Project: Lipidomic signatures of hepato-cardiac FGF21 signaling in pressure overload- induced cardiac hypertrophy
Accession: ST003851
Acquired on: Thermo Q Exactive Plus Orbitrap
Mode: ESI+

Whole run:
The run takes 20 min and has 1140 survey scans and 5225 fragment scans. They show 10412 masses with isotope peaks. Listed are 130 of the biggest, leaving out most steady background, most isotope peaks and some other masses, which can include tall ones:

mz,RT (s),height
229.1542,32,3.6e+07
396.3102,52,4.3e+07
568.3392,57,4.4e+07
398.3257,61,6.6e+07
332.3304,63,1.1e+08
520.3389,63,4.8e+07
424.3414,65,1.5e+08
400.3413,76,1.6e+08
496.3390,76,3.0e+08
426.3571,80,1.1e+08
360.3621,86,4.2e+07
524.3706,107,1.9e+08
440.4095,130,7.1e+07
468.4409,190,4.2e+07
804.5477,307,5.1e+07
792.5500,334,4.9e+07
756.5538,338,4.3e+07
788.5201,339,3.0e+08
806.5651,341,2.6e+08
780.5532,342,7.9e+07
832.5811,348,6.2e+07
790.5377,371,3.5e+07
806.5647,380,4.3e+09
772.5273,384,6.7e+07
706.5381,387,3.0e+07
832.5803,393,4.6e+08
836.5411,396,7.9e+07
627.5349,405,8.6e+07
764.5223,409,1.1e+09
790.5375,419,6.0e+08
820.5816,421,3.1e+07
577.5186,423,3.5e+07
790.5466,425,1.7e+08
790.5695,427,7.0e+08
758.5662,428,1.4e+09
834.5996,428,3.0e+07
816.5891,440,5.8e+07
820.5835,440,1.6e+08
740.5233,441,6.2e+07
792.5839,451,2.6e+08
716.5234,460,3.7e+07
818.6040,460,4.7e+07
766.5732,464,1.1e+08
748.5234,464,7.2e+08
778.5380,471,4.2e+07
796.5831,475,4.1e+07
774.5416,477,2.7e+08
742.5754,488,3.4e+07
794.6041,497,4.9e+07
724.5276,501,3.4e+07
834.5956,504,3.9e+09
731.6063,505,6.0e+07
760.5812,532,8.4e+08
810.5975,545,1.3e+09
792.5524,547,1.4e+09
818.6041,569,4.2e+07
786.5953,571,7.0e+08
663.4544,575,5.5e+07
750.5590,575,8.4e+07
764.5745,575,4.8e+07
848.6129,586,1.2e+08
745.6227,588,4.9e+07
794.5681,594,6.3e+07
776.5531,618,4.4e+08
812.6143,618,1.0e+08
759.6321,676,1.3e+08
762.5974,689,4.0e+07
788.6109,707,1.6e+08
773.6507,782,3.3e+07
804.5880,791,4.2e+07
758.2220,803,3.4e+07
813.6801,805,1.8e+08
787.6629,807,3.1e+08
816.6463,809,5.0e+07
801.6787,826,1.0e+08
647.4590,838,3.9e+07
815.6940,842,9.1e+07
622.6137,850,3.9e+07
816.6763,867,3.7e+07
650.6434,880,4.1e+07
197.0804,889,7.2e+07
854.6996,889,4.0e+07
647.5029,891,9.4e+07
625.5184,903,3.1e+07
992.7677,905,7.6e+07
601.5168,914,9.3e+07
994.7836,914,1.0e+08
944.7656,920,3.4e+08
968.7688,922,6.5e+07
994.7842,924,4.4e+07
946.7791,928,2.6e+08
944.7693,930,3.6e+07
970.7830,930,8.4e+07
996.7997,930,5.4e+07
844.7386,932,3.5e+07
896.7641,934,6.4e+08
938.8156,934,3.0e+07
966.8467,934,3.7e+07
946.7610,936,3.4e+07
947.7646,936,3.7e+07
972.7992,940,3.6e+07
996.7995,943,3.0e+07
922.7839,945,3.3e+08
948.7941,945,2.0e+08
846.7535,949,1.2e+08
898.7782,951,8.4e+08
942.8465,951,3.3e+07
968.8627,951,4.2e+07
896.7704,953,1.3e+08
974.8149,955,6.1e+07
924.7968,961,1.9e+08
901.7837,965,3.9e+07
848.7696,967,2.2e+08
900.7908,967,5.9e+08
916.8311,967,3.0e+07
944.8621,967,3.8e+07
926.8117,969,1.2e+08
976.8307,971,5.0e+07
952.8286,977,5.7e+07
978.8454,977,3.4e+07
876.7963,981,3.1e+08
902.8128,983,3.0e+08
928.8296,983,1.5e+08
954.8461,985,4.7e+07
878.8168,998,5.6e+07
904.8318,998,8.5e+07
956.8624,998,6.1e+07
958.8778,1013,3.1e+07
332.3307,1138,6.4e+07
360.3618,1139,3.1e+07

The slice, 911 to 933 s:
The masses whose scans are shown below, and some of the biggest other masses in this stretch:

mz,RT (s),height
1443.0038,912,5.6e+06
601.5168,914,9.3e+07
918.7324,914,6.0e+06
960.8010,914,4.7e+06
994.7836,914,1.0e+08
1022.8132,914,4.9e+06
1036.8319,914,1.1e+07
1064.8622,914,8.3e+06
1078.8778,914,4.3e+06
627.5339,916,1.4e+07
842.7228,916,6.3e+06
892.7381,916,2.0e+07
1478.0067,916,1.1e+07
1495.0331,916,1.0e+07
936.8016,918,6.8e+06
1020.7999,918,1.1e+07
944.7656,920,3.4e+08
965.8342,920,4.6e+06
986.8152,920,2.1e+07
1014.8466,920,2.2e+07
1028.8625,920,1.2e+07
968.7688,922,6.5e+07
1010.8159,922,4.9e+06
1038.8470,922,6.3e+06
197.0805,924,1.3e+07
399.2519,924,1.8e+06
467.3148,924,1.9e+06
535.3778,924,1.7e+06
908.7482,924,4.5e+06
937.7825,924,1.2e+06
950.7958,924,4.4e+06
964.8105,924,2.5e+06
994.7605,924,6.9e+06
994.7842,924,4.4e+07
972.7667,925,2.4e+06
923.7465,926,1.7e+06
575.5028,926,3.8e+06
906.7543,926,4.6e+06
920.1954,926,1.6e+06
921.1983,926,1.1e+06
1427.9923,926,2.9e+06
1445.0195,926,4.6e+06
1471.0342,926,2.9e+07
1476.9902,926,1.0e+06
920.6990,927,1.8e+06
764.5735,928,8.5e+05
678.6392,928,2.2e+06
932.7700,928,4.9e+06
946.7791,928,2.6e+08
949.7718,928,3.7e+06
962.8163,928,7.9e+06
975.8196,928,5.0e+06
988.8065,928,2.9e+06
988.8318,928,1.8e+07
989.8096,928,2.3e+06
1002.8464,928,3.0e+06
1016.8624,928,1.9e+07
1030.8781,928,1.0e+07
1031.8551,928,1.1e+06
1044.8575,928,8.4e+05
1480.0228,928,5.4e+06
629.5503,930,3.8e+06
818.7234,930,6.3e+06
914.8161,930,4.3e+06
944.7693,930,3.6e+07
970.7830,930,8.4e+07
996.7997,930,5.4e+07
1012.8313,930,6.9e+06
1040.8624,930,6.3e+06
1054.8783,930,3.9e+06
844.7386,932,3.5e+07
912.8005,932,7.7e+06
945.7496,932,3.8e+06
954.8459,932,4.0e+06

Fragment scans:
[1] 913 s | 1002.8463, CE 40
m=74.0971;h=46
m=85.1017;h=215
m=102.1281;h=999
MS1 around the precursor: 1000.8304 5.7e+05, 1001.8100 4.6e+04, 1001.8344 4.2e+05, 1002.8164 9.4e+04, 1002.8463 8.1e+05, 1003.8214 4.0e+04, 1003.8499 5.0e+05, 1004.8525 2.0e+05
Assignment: Fragments with one fitting formula: 102.1281 C6H16N+, 85.1017 C6H13+.

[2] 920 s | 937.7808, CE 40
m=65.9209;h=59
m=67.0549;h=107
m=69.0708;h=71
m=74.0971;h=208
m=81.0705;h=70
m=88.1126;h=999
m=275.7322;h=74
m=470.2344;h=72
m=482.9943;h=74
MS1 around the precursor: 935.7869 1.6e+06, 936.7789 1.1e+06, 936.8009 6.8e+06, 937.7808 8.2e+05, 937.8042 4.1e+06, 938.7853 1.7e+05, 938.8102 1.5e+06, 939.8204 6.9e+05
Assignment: Tentatively the lipid HexCer 49:4;O3 (C55H101NO9, [M+NH4]+). Confidence 0.50. The spectrum may be mixed.
Peaks:
  67.0549 = C5H7+
  69.0708 = C5H9+
  74.0971 = C4H12N+
  81.0705 = C6H9+
  88.1126 = C5H14N+

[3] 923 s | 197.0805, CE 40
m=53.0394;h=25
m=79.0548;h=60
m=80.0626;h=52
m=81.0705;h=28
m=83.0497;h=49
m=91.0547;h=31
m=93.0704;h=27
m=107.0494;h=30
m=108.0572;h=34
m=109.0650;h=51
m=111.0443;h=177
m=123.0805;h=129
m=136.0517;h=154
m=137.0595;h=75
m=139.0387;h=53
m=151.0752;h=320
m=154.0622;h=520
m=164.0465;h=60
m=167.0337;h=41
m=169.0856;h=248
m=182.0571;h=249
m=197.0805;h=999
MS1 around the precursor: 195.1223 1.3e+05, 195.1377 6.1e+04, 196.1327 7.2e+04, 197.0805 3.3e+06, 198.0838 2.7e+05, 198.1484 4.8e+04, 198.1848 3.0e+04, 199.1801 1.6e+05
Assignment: The ion is C10H13O4+. Confidence 1.00.
Peaks:
  53.0394 = C4H5+
  79.0548 = C6H7+
  81.0705 = C6H9+
  83.0497 = C5H7O+
  91.0547 = C7H7+
  93.0704 = C7H9+
  107.0494 = C7H7O+
  109.0650 = C7H9O+
  111.0443 = C6H7O2+
  123.0805 = C8H11O+
  136.0517 = C8H8O2+•
  137.0595 = C8H9O2+
  139.0387 = C7H7O3+
  151.0752 = C9H11O2+
  154.0622 = C8H10O3+•
  164.0465 = C9H8O3+•
  167.0337 = C8H7O4+
  169.0856 = C9H13O3+
  182.0571 = C9H10O4+•
  197.0805 = C10H13O4+ (precursor)

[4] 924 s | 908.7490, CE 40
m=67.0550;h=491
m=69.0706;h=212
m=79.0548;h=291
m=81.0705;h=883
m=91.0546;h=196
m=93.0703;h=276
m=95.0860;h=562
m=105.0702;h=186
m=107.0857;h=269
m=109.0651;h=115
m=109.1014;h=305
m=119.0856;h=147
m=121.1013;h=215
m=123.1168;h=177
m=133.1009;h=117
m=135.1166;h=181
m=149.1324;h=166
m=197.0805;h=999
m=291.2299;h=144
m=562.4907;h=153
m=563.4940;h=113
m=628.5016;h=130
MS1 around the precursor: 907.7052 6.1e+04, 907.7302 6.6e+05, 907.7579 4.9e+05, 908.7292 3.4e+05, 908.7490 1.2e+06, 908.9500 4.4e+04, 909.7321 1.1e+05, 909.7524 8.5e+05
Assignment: Fragments with one fitting formula: 149.1324 C11H17+, 135.1166 C10H15+, 133.1009 C10H13+, 123.1168 C9H15+, 121.1013 C9H13+, 119.0856 C9H11+, 109.1014 C8H13+, 107.0857 C8H11+, 105.0702 C8H9+, 95.0860 C7H11+, 93.0703 C7H9+, 91.0546 C7H7+, 81.0705 C6H9+, 79.0548 C6H7+, 69.0706 C5H9+, 67.0550 C5H7+.

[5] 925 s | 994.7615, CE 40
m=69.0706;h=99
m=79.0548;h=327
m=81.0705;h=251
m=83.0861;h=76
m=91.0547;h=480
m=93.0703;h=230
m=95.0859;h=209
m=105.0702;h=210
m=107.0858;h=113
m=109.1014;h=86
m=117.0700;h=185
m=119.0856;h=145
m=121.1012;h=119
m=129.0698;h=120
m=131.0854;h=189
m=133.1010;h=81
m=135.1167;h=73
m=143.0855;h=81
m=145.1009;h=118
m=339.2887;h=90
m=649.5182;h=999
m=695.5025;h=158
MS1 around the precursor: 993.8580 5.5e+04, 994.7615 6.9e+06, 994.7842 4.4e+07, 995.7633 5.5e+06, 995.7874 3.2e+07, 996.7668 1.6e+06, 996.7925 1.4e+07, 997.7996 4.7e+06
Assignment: Fragments with one fitting formula: 145.1009 C11H13+, 143.0855 C11H11+, 135.1167 C10H15+, 133.1010 C10H13+, 131.0854 C10H11+, 129.0698 C10H9+, 121.1012 C9H13+, 119.0856 C9H11+, 117.0700 C9H9+, 109.1014 C8H13+, 107.0858 C8H11+, 105.0702 C8H9+, 95.0859 C7H11+, 93.0703 C7H9+, 91.0547 C7H7+, 83.0861 C6H11+, 81.0705 C6H9+, 79.0548 C6H7+, 69.0706 C5H9+. The spectrum may be mixed.

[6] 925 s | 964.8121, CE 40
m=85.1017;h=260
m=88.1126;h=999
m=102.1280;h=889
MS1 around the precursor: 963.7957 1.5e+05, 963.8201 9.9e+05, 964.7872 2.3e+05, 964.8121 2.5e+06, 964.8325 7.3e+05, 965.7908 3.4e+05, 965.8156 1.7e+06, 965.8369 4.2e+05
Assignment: Fragments with one fitting formula: 102.1280 C6H16N+, 88.1126 C5H14N+, 85.1017 C6H13+.

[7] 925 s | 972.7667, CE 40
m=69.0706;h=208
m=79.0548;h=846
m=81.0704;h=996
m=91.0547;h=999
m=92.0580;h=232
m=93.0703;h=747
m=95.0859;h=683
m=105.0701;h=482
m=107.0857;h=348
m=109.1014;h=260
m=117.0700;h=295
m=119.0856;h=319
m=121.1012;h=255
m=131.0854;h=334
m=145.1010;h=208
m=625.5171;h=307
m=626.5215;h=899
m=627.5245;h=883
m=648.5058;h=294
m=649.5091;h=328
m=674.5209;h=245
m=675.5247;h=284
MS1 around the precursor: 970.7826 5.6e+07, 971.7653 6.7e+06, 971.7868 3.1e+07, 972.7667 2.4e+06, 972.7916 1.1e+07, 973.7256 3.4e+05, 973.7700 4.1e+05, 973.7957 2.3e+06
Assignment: Fragments with one fitting formula: 145.1010 C11H13+, 131.0854 C10H11+, 121.1012 C9H13+, 119.0856 C9H11+, 117.0700 C9H9+, 109.1014 C8H13+, 107.0857 C8H11+, 105.0701 C8H9+, 95.0859 C7H11+, 93.0703 C7H9+, 91.0547 C7H7+, 81.0704 C6H9+, 79.0548 C6H7+, 69.0706 C5H9+. The spectrum may be mixed.

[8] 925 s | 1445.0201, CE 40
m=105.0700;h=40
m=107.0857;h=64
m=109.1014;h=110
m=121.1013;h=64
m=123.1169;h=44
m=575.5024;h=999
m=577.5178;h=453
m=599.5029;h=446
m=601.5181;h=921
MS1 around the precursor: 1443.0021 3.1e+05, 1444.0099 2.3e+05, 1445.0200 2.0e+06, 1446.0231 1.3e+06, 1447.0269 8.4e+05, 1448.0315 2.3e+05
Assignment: Best ion formula, uncertain: C79H148NO17P2+. Much of the strong signal is not assigned to this ion.

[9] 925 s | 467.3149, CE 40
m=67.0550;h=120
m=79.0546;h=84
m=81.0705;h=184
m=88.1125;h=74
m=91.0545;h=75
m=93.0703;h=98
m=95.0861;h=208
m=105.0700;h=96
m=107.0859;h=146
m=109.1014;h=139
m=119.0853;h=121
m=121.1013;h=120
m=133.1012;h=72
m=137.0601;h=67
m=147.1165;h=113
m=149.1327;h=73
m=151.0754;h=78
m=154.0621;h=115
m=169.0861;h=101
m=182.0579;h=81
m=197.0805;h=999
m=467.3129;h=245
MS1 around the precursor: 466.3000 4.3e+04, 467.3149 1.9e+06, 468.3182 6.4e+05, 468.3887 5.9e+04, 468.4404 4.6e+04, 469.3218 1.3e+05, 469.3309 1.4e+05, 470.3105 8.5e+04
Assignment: Best ion formula, uncertain: C30H43O4+. Confidence 0.74.
Peaks:
  67.0550 = C5H7+
  79.0546 = C6H7+
  81.0705 = C6H9+
  91.0545 = C7H7+
  93.0703 = C7H9+
  95.0861 = C7H11+
  105.0700 = C8H9+
  107.0859 = C8H11+
  109.1014 = C8H13+
  119.0853 = C9H11+
  121.1013 = C9H13+
  133.1012 = C10H13+
  137.0601 = C8H9O2+
  147.1165 = C11H15+
  149.1327 = C11H17+
  151.0754 = C9H11O2+
  154.0621 = C8H10O3+•
  169.0861 = C9H13O3+
  197.0805 = C10H13O4+
  467.3129 = C30H43O4+ (precursor)

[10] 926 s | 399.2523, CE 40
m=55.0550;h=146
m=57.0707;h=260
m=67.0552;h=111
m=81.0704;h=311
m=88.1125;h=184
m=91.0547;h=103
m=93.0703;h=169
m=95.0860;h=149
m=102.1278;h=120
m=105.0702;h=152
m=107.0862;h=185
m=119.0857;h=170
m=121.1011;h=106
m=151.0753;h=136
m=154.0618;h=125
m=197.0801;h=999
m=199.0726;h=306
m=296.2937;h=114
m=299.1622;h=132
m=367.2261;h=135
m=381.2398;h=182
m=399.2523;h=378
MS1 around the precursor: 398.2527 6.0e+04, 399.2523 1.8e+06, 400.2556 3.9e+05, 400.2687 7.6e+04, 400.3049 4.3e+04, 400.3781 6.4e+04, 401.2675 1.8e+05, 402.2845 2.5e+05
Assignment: Best ion formula, uncertain: C25H35O4+.

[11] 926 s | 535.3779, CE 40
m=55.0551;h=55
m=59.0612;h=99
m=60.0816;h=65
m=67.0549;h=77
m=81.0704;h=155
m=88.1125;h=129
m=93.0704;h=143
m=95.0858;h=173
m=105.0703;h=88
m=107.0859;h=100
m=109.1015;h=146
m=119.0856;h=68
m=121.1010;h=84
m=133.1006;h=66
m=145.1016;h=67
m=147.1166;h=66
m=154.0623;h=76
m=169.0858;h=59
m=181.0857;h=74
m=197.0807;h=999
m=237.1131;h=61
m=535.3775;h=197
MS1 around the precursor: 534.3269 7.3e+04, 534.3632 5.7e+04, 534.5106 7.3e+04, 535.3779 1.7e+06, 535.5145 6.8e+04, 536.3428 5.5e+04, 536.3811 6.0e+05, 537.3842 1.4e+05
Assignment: Best ion formula, uncertain: C35H51O4+. Confidence 0.59.
Peaks:
  55.0551 = C4H7+
  67.0549 = C5H7+
  81.0704 = C6H9+
  93.0704 = C7H9+
  95.0858 = C7H11+
  105.0703 = C8H9+
  107.0859 = C8H11+
  109.1015 = C8H13+
  119.0856 = C9H11+
  121.1010 = C9H13+
  133.1006 = C10H13+
  145.1016 = C11H13+
  147.1166 = C11H15+
  169.0858 = C9H13O3+
  181.0857 = C10H13O3+
  197.0807 = C10H13O4+
  237.1131 = C13H17O4+
  535.3775 = C35H51O4+ (precursor)

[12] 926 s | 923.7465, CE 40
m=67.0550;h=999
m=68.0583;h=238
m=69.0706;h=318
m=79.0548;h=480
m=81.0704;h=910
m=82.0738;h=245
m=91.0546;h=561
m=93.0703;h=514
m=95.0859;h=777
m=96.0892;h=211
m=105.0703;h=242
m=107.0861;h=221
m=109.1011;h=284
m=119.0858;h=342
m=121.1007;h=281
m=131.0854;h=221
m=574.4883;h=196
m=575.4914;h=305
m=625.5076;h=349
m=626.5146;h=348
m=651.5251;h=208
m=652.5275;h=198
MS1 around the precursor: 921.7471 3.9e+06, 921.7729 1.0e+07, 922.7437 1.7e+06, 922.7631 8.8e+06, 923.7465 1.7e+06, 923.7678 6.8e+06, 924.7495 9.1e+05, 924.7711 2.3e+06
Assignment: Best ion formula, uncertain: C57H104KO6+. The spectrum may be mixed.
Peaks:
  67.0550 = C5H7+
  69.0706 = C5H9+
  79.0548 = C6H7+
  81.0704 = C6H9+
  91.0546 = C7H7+
  93.0703 = C7H9+
  95.0859 = C7H11+
  105.0703 = C8H9+
  107.0861 = C8H11+
  109.1011 = C8H13+
  119.0858 = C9H11+
  121.1007 = C9H13+
  131.0854 = C10H11+
  574.4883 = C39H67K+•

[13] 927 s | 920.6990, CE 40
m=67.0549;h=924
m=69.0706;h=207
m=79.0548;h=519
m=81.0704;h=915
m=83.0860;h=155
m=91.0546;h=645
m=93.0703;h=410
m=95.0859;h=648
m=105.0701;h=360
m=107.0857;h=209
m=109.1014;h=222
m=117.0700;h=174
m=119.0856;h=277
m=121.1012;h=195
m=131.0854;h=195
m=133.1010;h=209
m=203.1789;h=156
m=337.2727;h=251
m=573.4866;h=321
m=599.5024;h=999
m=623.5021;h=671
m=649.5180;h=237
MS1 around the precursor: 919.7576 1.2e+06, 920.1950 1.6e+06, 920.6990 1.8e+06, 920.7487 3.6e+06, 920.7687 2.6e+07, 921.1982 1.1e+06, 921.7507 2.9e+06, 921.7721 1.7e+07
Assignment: Fragments with one fitting formula: 133.1010 C10H13+, 131.0854 C10H11+, 121.1012 C9H13+, 119.0856 C9H11+, 117.0700 C9H9+, 109.1014 C8H13+, 107.0857 C8H11+, 105.0701 C8H9+, 95.0859 C7H11+, 93.0703 C7H9+, 91.0546 C7H7+, 83.0860 C6H11+, 81.0704 C6H9+, 79.0548 C6H7+, 69.0706 C5H9+, 67.0549 C5H7+. The spectrum may be mixed.

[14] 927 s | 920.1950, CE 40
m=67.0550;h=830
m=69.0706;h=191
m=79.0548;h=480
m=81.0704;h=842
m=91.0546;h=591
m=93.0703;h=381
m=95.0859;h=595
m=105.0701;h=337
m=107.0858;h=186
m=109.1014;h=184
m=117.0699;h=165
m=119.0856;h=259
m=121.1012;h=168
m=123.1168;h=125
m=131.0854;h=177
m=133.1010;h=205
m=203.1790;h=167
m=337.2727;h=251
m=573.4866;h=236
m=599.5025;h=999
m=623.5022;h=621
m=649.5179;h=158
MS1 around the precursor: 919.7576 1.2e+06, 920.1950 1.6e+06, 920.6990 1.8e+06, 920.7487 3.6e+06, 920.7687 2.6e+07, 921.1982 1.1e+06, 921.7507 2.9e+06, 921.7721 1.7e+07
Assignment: Fragments with one fitting formula: 133.1010 C10H13+, 131.0854 C10H11+, 123.1168 C9H15+, 121.1012 C9H13+, 119.0856 C9H11+, 117.0699 C9H9+, 109.1014 C8H13+, 107.0858 C8H11+, 105.0701 C8H9+, 95.0859 C7H11+, 93.0703 C7H9+, 91.0546 C7H7+, 81.0704 C6H9+, 79.0548 C6H7+, 69.0706 C5H9+, 67.0550 C5H7+. The spectrum may be mixed.

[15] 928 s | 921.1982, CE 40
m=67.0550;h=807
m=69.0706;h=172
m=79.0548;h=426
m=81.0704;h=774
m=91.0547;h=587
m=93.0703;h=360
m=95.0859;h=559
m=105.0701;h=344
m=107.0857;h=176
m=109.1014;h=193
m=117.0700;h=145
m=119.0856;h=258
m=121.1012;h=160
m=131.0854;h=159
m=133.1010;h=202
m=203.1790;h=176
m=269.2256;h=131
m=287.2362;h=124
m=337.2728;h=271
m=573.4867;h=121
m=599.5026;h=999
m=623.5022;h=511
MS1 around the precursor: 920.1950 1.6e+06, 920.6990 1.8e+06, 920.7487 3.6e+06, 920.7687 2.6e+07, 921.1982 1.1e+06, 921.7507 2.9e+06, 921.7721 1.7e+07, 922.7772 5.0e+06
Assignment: Fragments with one fitting formula: 133.1010 C10H13+, 131.0854 C10H11+, 121.1012 C9H13+, 119.0856 C9H11+, 117.0700 C9H9+, 109.1014 C8H13+, 107.0857 C8H11+, 105.0701 C8H9+, 95.0859 C7H11+, 93.0703 C7H9+, 91.0547 C7H7+, 81.0704 C6H9+, 79.0548 C6H7+, 69.0706 C5H9+, 67.0550 C5H7+. The spectrum may be mixed.

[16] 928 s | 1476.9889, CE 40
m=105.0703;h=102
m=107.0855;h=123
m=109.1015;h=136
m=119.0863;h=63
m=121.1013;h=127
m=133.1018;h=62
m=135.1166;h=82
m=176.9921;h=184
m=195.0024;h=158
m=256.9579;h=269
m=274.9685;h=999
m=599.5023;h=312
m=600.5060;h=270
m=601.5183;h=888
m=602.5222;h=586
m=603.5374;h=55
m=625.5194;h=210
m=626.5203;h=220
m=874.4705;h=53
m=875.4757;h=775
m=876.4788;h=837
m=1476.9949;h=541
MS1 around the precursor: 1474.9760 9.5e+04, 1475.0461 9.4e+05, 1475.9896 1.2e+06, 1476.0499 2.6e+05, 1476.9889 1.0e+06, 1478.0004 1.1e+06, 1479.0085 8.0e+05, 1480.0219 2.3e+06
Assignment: Best ion formula, uncertain: C81H146NaO17P2+. What was isolated is the M+1 isotope of that ion.

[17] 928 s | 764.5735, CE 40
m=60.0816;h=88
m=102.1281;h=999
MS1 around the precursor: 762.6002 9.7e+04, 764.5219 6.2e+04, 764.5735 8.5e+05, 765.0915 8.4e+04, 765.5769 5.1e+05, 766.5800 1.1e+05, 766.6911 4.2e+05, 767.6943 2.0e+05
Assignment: Fragments with one fitting formula: 102.1281 C6H16N+, 60.0816 C3H10N+.

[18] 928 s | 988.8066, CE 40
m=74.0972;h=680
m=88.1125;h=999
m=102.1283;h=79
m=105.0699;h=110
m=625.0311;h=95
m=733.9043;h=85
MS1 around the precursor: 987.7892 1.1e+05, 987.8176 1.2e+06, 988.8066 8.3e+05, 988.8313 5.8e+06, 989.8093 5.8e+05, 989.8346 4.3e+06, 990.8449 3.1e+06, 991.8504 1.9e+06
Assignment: Fragments with one fitting formula: 105.0699 C8H9+, 102.1283 C6H16N+, 88.1125 C5H14N+, 74.0972 C4H12N+. The spectrum may be mixed.

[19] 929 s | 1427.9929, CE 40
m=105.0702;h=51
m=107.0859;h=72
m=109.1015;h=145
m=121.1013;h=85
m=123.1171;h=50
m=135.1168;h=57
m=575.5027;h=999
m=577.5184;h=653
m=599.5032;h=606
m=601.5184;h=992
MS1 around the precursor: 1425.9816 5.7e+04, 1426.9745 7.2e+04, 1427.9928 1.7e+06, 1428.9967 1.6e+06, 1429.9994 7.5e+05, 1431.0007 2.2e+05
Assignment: The ion is C79H145O17P2+. Much of the strong signal is not assigned to this ion.

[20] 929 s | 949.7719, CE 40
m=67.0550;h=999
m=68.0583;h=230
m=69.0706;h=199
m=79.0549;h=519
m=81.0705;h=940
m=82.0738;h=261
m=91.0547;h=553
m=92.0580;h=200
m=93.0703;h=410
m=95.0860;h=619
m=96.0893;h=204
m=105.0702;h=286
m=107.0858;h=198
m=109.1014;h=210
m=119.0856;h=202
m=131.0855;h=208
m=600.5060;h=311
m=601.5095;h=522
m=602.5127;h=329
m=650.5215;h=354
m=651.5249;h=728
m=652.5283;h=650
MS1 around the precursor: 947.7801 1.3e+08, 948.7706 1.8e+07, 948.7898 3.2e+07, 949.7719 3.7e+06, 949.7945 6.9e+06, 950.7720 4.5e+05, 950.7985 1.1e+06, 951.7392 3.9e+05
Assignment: Fragments with one fitting formula: 131.0855 C10H11+, 119.0856 C9H11+, 109.1014 C8H13+, 107.0858 C8H11+, 105.0702 C8H9+, 95.0860 C7H11+, 93.0703 C7H9+, 91.0547 C7H7+, 81.0705 C6H9+, 79.0549 C6H7+, 69.0706 C5H9+, 67.0550 C5H7+. The spectrum may be mixed.

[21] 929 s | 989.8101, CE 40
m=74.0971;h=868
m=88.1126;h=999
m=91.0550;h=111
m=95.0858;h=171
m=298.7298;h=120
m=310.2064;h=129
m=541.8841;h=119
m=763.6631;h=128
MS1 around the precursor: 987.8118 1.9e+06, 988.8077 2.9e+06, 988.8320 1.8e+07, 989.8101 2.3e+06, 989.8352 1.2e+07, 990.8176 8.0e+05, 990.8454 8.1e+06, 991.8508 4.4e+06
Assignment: Fragments with one fitting formula: 95.0858 C7H11+, 91.0550 C7H7+, 88.1126 C5H14N+, 74.0971 C4H12N+. The spectrum may be mixed.

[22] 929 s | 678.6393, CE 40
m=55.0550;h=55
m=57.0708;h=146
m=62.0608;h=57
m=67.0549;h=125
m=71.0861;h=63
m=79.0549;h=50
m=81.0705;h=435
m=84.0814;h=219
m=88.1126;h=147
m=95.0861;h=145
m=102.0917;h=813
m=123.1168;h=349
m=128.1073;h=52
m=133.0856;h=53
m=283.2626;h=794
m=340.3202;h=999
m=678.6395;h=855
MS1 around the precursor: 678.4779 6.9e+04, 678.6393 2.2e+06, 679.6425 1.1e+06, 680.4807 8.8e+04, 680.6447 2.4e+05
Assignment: Level 4: C43H84NO4+.
Peaks:
  55.0550 = C4H7+
  57.0708 = C4H9+
  67.0549 = C5H7+
  71.0861 = C5H11+
  79.0549 = C6H7+
  81.0705 = C6H9+
  95.0861 = C7H11+
  123.1168 = C9H15+
  283.2626 = C18H35O2+
  340.3202 = C21H42NO2+
  678.6395 = C43H84NO4+ (precursor)

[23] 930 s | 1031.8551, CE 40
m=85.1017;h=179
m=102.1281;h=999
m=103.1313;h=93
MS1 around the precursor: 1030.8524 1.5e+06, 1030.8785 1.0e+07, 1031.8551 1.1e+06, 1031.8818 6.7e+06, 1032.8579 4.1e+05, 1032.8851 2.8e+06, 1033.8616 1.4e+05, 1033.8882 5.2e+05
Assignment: Fragments with one fitting formula: 102.1281 C6H16N+, 85.1017 C6H13+. The spectrum may be mixed.

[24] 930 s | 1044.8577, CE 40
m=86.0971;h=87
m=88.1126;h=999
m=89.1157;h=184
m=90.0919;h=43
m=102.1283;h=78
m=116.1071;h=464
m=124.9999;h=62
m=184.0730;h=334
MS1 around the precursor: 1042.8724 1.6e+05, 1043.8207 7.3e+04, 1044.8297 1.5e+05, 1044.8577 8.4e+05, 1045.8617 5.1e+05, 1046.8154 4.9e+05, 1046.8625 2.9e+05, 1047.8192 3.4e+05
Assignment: Fragments with one fitting formula: 102.1283 C6H16N+, 88.1126 C5H14N+, 86.0971 C5H12N+.

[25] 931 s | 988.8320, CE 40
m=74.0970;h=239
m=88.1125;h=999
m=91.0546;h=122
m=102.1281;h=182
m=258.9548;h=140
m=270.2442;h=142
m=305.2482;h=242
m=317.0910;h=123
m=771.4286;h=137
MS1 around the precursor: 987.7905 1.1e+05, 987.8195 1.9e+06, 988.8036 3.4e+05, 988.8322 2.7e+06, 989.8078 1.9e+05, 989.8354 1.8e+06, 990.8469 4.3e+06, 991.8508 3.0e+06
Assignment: Best ion formula, uncertain: C64H110NO6+. Confidence 0.80.
Peaks:
  91.0546 = C7H7+
  270.2442 = C16H32NO2+
  305.2482 = C20H33O2+
  317.0910 = C16H15NO6+•

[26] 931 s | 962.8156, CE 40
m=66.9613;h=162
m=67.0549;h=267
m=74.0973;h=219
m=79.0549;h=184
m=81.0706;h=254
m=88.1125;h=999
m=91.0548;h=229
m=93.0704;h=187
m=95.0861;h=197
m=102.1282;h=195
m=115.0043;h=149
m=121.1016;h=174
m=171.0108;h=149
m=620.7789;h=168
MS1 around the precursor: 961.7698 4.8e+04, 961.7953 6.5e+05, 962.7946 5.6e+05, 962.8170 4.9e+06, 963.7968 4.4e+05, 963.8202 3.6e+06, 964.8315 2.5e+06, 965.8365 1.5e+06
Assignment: Best ion formula, uncertain: C62H108NO6+. Confidence 0.75.
Peaks:
  67.0549 = C5H7+
  79.0549 = C6H7+
  81.0706 = C6H9+
  91.0548 = C7H7+
  93.0704 = C7H9+
  95.0861 = C7H11+
  121.1016 = C9H13+

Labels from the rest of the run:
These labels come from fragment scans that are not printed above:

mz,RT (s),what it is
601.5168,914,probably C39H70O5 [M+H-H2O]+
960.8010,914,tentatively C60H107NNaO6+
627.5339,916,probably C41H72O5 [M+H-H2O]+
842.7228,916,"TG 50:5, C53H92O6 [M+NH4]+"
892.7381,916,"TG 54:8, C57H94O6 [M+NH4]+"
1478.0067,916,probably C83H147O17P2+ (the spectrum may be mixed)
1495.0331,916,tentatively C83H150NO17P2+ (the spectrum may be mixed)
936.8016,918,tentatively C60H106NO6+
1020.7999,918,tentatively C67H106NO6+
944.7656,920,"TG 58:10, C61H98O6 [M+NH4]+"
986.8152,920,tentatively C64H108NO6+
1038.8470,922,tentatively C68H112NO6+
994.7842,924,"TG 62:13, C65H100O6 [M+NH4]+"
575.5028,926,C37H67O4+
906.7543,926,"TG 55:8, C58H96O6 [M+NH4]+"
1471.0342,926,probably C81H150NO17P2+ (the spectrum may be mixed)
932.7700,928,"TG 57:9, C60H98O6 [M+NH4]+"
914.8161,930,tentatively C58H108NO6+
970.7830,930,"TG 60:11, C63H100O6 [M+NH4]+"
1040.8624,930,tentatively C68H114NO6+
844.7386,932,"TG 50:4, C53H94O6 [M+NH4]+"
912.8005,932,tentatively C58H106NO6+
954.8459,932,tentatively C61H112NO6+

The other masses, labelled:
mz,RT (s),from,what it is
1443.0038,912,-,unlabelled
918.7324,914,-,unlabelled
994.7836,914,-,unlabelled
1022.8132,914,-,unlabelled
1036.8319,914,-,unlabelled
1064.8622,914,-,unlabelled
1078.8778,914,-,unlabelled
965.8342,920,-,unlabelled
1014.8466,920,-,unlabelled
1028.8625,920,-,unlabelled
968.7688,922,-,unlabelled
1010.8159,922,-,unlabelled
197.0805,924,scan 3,C10H13O4+
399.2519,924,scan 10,tentatively C25H35O4+
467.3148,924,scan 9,tentatively C30H43O4+
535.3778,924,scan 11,tentatively C35H51O4+
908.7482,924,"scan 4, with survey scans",probably an isotope peak of 906.7543
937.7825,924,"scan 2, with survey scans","probably an isotope peak of 936.7796, and not the ion that its scan alone suggests"
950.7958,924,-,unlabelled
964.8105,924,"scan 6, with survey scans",probably an isotope peak of 962.8163
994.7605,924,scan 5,unlabelled
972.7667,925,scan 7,unlabelled
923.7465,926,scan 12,tentatively C57H104KO6+ (the spectrum may be mixed)
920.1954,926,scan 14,unlabelled
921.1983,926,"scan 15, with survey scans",probably an isotope peak of 920.1954
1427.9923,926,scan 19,probably C79H145O17P2+ (the spectrum may be mixed)
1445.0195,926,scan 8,tentatively C79H148NO17P2+ (the spectrum may be mixed)
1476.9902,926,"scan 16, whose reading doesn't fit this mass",unlabelled
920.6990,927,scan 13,unlabelled
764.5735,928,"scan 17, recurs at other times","unlabelled (perhaps background, or a peak's tail)"
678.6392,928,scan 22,C43H84NO4+
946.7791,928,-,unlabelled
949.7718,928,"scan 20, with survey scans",probably an isotope peak of 946.7791
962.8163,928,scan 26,tentatively C62H108NO6+
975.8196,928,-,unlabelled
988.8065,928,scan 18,unlabelled
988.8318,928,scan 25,tentatively C64H110NO6+
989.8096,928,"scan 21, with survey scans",probably an isotope peak of 988.8065
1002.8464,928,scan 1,unlabelled
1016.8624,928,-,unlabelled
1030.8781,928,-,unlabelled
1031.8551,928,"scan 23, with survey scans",probably an isotope peak of 1030.8522
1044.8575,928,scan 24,unlabelled
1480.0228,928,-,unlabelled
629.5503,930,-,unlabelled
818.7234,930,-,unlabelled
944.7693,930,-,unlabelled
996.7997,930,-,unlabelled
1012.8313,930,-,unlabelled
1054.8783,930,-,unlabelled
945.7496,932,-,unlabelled